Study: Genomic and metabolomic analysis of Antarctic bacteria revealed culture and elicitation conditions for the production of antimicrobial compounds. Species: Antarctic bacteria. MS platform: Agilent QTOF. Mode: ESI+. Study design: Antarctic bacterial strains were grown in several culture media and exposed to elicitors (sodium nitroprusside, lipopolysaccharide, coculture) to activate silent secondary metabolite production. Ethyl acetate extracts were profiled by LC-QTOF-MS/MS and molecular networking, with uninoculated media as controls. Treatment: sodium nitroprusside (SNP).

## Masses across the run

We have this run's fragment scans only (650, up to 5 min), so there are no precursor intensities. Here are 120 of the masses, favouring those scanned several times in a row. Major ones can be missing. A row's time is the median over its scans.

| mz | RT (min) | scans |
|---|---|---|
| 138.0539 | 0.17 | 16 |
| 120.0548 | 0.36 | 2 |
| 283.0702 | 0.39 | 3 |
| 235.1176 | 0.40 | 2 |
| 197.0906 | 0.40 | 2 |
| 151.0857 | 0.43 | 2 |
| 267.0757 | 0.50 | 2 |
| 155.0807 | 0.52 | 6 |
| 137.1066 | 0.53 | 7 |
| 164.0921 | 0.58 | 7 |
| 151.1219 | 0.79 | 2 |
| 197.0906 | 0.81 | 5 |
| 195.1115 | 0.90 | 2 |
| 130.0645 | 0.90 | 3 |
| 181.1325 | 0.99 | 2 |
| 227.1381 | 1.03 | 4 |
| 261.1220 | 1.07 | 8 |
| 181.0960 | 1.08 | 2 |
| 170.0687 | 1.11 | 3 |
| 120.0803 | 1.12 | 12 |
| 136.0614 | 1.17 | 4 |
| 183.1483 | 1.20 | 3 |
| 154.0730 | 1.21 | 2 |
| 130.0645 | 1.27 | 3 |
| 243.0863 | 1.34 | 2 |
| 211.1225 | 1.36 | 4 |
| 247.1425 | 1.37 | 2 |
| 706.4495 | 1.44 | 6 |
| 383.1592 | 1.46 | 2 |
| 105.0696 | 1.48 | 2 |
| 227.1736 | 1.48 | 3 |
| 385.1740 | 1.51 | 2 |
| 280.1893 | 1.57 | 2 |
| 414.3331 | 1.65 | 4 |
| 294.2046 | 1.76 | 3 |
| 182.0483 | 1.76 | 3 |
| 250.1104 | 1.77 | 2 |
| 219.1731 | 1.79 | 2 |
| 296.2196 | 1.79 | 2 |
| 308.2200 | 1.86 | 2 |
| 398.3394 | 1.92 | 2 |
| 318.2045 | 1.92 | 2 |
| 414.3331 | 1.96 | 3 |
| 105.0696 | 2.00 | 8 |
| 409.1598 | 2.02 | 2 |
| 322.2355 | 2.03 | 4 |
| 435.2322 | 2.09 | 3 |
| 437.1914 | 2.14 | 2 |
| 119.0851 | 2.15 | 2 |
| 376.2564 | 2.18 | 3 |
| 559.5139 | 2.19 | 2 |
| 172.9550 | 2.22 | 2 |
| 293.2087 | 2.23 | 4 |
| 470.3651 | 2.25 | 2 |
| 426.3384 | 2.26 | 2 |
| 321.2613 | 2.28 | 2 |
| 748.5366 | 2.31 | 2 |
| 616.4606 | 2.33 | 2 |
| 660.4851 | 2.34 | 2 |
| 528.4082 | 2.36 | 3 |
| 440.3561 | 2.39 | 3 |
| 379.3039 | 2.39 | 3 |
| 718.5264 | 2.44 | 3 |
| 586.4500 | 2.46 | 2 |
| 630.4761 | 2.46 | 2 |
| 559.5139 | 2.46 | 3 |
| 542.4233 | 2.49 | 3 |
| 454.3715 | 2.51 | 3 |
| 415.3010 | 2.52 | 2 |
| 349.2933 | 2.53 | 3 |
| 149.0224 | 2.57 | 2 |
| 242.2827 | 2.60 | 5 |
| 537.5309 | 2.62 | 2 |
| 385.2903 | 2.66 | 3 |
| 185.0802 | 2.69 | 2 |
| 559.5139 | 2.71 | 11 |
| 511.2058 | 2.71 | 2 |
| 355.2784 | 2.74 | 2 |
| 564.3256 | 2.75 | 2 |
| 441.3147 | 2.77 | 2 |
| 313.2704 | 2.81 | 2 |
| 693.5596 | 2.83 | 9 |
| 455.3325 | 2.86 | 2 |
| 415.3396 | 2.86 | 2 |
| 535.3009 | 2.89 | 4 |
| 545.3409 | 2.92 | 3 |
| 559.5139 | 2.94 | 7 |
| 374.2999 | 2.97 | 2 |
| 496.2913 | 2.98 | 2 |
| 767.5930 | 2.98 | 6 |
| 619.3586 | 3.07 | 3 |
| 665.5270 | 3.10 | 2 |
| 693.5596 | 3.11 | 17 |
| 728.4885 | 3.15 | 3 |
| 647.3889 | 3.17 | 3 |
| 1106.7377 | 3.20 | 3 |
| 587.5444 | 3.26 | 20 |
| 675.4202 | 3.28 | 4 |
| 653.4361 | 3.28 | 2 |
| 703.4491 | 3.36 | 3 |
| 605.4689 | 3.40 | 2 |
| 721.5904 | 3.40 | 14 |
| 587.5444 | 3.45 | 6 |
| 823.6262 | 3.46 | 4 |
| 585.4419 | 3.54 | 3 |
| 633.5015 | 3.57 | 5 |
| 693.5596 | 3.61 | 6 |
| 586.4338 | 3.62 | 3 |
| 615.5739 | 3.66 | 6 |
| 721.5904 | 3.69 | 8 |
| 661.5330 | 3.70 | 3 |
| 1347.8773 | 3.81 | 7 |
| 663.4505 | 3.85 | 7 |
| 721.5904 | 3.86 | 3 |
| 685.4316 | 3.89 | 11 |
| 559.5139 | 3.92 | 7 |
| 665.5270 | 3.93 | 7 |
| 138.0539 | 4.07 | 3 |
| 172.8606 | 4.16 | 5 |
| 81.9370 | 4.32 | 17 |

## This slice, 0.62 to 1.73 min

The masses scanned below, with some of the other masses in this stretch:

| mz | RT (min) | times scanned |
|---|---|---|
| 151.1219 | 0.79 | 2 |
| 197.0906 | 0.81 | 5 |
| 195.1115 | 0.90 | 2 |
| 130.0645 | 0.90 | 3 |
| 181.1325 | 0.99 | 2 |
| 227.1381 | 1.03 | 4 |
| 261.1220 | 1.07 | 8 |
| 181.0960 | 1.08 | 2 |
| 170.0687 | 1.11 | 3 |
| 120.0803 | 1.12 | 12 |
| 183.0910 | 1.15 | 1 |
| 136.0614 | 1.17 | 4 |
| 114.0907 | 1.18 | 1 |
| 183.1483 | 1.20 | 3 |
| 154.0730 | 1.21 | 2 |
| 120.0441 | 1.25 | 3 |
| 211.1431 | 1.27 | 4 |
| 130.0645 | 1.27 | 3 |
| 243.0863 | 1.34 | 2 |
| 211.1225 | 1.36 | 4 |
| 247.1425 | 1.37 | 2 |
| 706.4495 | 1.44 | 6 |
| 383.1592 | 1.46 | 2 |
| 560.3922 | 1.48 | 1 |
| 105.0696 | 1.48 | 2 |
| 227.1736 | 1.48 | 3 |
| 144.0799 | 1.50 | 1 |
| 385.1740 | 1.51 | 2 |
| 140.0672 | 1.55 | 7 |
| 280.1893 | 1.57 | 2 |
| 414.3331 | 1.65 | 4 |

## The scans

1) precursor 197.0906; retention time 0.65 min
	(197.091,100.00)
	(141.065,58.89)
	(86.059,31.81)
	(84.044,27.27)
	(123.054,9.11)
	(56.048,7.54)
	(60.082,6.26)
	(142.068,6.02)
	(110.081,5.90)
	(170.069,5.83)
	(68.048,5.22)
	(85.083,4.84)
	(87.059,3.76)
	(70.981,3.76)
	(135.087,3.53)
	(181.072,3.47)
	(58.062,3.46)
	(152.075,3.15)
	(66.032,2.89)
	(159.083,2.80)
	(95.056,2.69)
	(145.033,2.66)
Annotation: Ion formula C9H13N2O3+; adduct and structure open. Confidence 0.99.
Assigned peaks:
- m/z 56.048 C3H6N+
- m/z 60.082 C3H10N+
- m/z 66.032 C4H4N+
- m/z 68.048 C4H6N+
- m/z 84.044 C4H6NO+
- m/z 86.059 C4H8NO+
- m/z 123.054 C6H7N2O+
- m/z 141.065 C6H9N2O2+
- m/z 197.091 precursor
Possible structures (probability):
- CC=C1NC(=O)C2CC(O)CN2C1=O as [M+H]+ (in silico): 11%
- O=C1NC(CCO)C(=O)N2CC(O)CC12 as [M+H-H2O]+: 5%
- none of these: 84%

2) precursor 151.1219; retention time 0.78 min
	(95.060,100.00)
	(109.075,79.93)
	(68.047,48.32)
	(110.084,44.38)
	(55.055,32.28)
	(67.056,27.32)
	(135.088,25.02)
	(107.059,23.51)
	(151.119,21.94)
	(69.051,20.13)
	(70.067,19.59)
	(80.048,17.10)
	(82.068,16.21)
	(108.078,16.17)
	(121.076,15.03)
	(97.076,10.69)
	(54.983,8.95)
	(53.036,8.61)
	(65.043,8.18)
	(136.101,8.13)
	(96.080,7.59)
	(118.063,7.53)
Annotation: Ion formula C9H15N2+; adduct and structure open. Confidence 0.99.
Assigned peaks:
- m/z 55.055 C4H7+
- m/z 67.056 C5H7+
- m/z 80.048 C5H6N+
- m/z 95.060 C5H7N2+
- m/z 96.080 C6H10N+
- m/z 97.076 C5H9N2+
- m/z 107.059 C6H7N2+
- m/z 109.075 C6H9N2+
- m/z 121.076 C7H9N2+

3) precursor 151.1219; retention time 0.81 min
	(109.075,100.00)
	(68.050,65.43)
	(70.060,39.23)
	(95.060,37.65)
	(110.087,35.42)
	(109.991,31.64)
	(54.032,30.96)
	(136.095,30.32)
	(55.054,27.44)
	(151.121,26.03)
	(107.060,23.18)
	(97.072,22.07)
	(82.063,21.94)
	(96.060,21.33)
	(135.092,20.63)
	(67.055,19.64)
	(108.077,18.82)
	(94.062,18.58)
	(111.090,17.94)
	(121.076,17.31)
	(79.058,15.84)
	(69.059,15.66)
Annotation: Ion C9H15N2+, likely [M+H]+ of C9H14N2; structure open. Confidence 0.91.
Assigned peaks:
- m/z 54.032 C3H4N+
- m/z 55.054 C4H7+
- m/z 67.055 C5H7+
- m/z 68.050 C4H6N+
- m/z 95.060 C5H7N2+
- m/z 107.060 C6H7N2+
- m/z 109.075 C6H9N2+
- m/z 121.076 C7H9N2+
- m/z 135.092 C8H11N2+
Possible structures for C9H14N2 [M+H]+ (probability):
- 2,5-diethyl-3-methylpyrazine, CCc1cnc(CC)c(C)n1: 19%
- 3,5-diethyl-2-methylpyrazine, CCc1cnc(C)c(CC)n1: 12%
- Diethylmethyl pyrazine, CCc1ncc(C)nc1CC: 10%
- 2-ethyl-3,5,6-trimethylpyrazine, CCc1nc(C)c(C)nc1C: 4%
- none of these: 55%

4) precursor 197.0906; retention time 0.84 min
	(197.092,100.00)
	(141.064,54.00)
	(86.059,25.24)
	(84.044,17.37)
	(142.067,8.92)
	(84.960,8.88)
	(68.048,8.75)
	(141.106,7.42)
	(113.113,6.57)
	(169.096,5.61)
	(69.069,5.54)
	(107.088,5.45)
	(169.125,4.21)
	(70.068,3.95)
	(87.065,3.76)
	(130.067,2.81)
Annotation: Ion formula C9H13N2O3+; adduct and structure open. Confidence 0.99.
Assigned peaks:
- m/z 68.048 C4H6N+
- m/z 69.069 C5H9+
- m/z 84.044 C4H6NO+
- m/z 86.059 C4H8NO+
- m/z 141.064 C6H9N2O2+
- m/z 169.096 C8H13N2O2+
- m/z 197.092 precursor
Possible structures (probability):
- CC=C1NC(=O)C2CC(O)CN2C1=O as [M+H]+ (in silico): 11%
- O=C1NC(CCO)C(=O)N2CC(O)CC12 as [M+H-H2O]+: 5%
- none of these: 84%

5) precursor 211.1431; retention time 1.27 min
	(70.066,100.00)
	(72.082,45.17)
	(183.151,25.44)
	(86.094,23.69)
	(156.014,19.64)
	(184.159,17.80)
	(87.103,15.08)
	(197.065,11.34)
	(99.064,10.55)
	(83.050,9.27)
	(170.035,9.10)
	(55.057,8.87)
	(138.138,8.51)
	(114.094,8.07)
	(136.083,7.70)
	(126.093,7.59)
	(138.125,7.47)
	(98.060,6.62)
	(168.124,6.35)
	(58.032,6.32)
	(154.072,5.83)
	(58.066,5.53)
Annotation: Ion formula C11H19N2O2+; adduct and structure open. Confidence 1.00.
Assigned peaks:
- m/z 58.066 C3H8N+
- m/z 70.066 C4H8N+
- m/z 72.082 C4H10N+
- m/z 83.050 C5H7O+
- m/z 98.060 C5H8NO+
- m/z 126.093 C7H12NO+
Possible structures (probability):
- Cyclo(proline-leucine), CC(C)CC1NC(=O)C2CCCN2C1=O as [M+H]+: 25%
- Pro-ile, CCC(C)C(NC(=O)C1CCCN1)C(=O)O as [M+H-H2O]+: 12%
- none of these: 63%

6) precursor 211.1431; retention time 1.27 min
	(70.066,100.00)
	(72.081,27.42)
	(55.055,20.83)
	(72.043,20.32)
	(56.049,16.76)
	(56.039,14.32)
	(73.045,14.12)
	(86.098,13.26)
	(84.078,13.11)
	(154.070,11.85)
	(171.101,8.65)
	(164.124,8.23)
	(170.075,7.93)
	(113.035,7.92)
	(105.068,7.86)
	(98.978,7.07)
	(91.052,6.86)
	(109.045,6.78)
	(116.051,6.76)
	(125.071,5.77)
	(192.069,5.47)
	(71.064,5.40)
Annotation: Ion formula C11H19N2O2+; adduct and structure open. Confidence 0.99.
Assigned peaks:
- m/z 55.055 C4H7+
- m/z 56.049 C3H6N+
- m/z 70.066 C4H8N+
- m/z 72.043 C3H6NO+
- m/z 72.081 C4H10N+
- m/z 86.098 C5H12N+
- m/z 105.068 C8H9+
- m/z 113.035 C4H5N2O2+
- m/z 125.071 C6H9N2O+

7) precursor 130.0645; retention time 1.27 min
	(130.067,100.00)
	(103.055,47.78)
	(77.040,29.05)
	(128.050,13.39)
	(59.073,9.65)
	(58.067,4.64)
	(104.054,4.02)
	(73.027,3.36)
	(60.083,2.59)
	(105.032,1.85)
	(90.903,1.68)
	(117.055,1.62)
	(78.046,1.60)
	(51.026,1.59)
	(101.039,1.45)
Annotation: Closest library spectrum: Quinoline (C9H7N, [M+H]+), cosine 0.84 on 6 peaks; too weak to name it. Formula candidates: C9H8N+ 0.94. If C9H8N+: fragments: 103.055 C8H7+, 77.040 C6H5+.

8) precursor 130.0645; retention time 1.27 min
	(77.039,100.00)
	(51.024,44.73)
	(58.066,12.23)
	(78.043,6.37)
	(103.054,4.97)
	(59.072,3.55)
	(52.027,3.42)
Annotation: Ion formula C9H8N+; adduct and structure open. Confidence 1.00.
Assigned peaks:
- m/z 77.039 C6H5+
- m/z 103.054 C8H7+

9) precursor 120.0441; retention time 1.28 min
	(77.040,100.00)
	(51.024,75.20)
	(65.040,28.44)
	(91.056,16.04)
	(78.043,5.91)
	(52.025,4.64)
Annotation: Ion formula C7H6NO+; adduct and structure open. Confidence 1.00.
Assigned peaks:
- m/z 65.040 C5H5+
- m/z 77.040 C6H5+

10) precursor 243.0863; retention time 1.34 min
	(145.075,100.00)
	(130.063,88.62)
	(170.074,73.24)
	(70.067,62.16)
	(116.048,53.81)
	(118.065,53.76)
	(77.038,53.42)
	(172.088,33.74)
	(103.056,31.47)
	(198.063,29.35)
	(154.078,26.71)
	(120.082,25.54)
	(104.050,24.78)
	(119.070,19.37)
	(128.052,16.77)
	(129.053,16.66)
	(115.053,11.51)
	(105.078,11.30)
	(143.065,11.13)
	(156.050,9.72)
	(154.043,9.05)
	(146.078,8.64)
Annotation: Likely lumichrome, Cc1cc2nc3[nH]c(=O)[nH]c(=O)c3nc2cc1C (C12H10N4O2, [M+H]+).

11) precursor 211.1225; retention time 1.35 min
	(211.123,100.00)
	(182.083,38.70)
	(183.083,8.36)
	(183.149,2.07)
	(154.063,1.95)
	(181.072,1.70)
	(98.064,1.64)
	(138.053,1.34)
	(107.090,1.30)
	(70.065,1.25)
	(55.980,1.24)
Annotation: Ion C14H15N2+, likely [M+H]+ of C14H14N2; structure open. Confidence 0.93.
Assigned peaks:
- m/z 154.063 C11H8N+
- m/z 211.123 precursor
Possible structures for C14H14N2 [M+H]+ (probability):
- 1-propyl-9H-pyrido[3,4-b]indole, CCCc1nccc2c1[nH]c1ccccc12: 36%
- 3-Amino-9-ethylcarbazole, CCn1c2ccccc2c2cc(N)ccc21: 14%
- none of these: 50%

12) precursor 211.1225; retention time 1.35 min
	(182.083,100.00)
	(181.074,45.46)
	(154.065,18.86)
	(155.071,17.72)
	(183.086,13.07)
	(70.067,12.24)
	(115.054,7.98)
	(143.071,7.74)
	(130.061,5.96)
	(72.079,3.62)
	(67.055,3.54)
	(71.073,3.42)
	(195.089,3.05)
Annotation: [M+H]+ of C14H14N2; best candidate, uncertain: 1-propyl-9H-pyrido[3,4-b]indole, CCCc1nccc2c1[nH]c1ccccc12. Confidence 0.63.
Assigned peaks:
- m/z 115.054 C9H7+
- m/z 154.065 C11H8N+
- m/z 181.074 C12H9N2+
Possible structures for C14H14N2 [M+H]+ (probability):
- 1-propyl-9H-pyrido[3,4-b]indole, CCCc1nccc2c1[nH]c1ccccc12: 63%
- none of these: 37%

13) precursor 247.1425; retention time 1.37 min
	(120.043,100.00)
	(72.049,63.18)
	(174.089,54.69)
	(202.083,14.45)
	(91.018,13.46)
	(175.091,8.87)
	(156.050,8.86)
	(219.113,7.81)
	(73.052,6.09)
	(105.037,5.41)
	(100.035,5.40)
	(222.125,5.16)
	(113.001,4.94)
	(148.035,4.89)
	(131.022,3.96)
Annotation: Ion formula probably C14H19N2O2+. A better scan would help confirm this. Much of the strong signal is not assigned to this ion.

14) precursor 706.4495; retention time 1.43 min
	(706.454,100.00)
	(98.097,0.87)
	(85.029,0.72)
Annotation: Ion formula probably C39H64NO10+. A better scan would help confirm this. Confidence 0.69.
Assigned peaks:
- m/z 85.029 C4H5O2+
- m/z 98.097 C6H12N+
- m/z 706.454 precursor
Possible structures for C39H63NO10 [M+H]+ (probability):
- beta-Chaconine, CC1CCC2C(C)C3C(CC4C5CC=C6CC(OC7OC(CO)C(O)C(O)C7OC7OC(C)C(O)C(O)C7O)CCC6(C)C5CCC43C)N2C1: 26%
- beta2-Chaconine, CC1CCC2C(C)C3C(CC4C5CC=C6CC(OC7OC(CO)C(OC8OC(C)C(O)C(O)C8O)C(O)C7O)CCC6(C)C5CCC43C)N2C1: 9%
- none of these: 65%

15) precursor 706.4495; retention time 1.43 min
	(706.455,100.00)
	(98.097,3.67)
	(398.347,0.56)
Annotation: Likely beta-Chaconine, CC1CCC2C(C)C3C(CC4C5CC=C6CC(OC7OC(CO)C(O)C(O)C7OC7OC(C)C(O)C(O)C7O)CCC6(C)C5CCC43C)N2C1 or a close isomer (C39H63NO10, [M+H]+). Confidence 0.78. Class: Steroids and steroid derivatives.
Assigned peaks:
- m/z 98.097 C6H12N+
- m/z 706.455 precursor
Possible structures for C39H63NO10 [M+H]+ (probability):
- beta-Chaconine, CC1CCC2C(C)C3C(CC4C5CC=C6CC(OC7OC(CO)C(O)C(O)C7OC7OC(C)C(O)C(O)C7O)CCC6(C)C5CCC43C)N2C1: 18%
- CC1CCC(C(C)C2(C)CCC3C2=CCC2C3CC=C3CC(OC4OC(CO)C(O)C(O)C4OC4OC(C)C(O)C(O)C4O)CCC32C)NC1: 8%
- beta2-Chaconine, CC1CCC2C(C)C3C(CC4C5CC=C6CC(OC7OC(CO)C(OC8OC(C)C(O)C(O)C8O)C(O)C7O)CCC6(C)C5CCC43C)N2C1: 6%
- CC1CCC2C(C)C3C(CC4C5CC=C6CC(OC7OC(COC8OC(C)C(O)C(O)C8O)C(O)C(O)C7O)CCC6(C)C5CCC43C)N2C1 (in silico): 4%
- none of these: 64%

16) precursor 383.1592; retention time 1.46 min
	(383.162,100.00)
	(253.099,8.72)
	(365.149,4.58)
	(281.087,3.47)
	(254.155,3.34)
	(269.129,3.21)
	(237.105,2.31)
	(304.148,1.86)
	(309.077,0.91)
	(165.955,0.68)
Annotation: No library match. Formula candidates: C18H27N2O5S+ 0.16. Precursor loses H2O to 365.149.

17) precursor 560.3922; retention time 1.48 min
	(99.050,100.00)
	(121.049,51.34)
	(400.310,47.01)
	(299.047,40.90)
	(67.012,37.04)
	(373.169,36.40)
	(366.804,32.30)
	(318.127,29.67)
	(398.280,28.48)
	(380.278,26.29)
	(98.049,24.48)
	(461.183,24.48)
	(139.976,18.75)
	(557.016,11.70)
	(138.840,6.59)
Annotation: Ion formula C33H54NO6+; adduct and structure open. A better scan would help confirm this.

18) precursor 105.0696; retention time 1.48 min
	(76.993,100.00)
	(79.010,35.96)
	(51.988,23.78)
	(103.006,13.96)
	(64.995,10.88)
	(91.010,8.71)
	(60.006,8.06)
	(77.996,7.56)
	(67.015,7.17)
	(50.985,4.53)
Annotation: Ion formula C8H9+; adduct and structure open. A better scan would help confirm this. Much of the strong signal is not assigned to this ion.

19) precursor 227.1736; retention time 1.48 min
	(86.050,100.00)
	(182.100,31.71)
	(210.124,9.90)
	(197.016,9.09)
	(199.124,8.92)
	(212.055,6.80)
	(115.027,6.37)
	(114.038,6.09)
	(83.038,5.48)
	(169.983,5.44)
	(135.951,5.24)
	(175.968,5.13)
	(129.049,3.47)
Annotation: Ion formula probably C12H23N2O2+. A better scan would help confirm this. Much of the strong signal is not assigned to this ion.

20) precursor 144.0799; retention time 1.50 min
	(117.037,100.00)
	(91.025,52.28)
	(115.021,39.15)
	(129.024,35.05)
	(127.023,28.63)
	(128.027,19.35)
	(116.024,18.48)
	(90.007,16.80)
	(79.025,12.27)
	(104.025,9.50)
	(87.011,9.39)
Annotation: Ion formula probably C10H10N+. A better scan would help confirm this.

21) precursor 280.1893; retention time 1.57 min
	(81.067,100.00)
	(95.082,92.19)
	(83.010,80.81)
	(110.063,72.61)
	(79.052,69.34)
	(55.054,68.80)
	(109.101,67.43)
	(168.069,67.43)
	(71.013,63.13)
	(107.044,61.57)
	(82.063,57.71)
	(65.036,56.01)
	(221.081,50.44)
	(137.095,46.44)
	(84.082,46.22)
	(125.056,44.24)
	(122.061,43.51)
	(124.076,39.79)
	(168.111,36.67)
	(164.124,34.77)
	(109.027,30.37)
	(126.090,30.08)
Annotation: Ion C16H26NO3+, likely [M+H]+ of C16H25NO3; structure open. Much of the strong signal is not assigned to this ion.

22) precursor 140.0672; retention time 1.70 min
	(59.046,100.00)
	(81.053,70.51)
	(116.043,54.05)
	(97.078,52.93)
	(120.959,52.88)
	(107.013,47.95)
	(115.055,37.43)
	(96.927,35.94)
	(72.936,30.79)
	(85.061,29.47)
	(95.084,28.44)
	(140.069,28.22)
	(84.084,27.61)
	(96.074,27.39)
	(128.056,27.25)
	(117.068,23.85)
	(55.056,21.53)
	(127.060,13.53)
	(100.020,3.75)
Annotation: Ion formula probably C5H11NNaO2+. A better scan would help confirm this. Much of the strong signal is not assigned to this ion.

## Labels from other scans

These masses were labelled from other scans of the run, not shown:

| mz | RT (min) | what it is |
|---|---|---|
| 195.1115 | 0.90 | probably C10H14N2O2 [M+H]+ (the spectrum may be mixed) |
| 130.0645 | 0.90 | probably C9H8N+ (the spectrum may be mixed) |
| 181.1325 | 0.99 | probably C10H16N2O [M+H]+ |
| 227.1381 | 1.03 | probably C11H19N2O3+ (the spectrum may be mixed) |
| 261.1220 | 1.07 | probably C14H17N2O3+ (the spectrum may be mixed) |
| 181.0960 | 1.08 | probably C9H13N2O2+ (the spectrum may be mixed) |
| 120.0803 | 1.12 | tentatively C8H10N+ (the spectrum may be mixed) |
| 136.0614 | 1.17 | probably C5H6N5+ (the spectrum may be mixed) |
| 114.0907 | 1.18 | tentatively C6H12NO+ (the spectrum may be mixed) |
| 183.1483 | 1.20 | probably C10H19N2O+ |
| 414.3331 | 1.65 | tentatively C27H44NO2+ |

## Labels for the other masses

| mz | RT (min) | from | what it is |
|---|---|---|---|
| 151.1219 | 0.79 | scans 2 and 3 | probably C9H14N2 [M+H]+ |
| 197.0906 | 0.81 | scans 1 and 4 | C9H13N2O3+ |
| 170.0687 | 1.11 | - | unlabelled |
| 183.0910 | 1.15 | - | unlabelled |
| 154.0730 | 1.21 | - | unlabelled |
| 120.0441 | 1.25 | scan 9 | C7H6NO+ |
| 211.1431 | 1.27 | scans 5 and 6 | C11H19N2O2+ |
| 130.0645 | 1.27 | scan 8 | C9H8N+ |
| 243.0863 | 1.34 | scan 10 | likely lumichrome, C12H10N4O2 [M+H]+ |
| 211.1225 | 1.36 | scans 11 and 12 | tentatively 1-propyl-9H-pyrido[3,4-b]indole, C14H14N2 [M+H]+ |
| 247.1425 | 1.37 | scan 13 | tentatively C14H19N2O2+ (the spectrum may be mixed) |
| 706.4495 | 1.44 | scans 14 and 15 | likely beta-Chaconine or an isomer, C39H63NO10 [M+H]+ |
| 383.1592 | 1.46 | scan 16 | unlabelled |
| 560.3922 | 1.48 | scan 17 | probably C33H54NO6+ |
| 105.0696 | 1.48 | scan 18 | probably C8H9+ (the spectrum may be mixed) |
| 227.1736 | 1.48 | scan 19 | tentatively C12H23N2O2+ (the spectrum may be mixed) |
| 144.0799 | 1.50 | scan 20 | tentatively C10H10N+ |
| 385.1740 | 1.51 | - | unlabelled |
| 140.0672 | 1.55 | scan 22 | tentatively C5H11NNaO2+ (the spectrum may be mixed) |
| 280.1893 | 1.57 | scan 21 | probably C16H25NO3 [M+H]+ (the spectrum may be mixed) |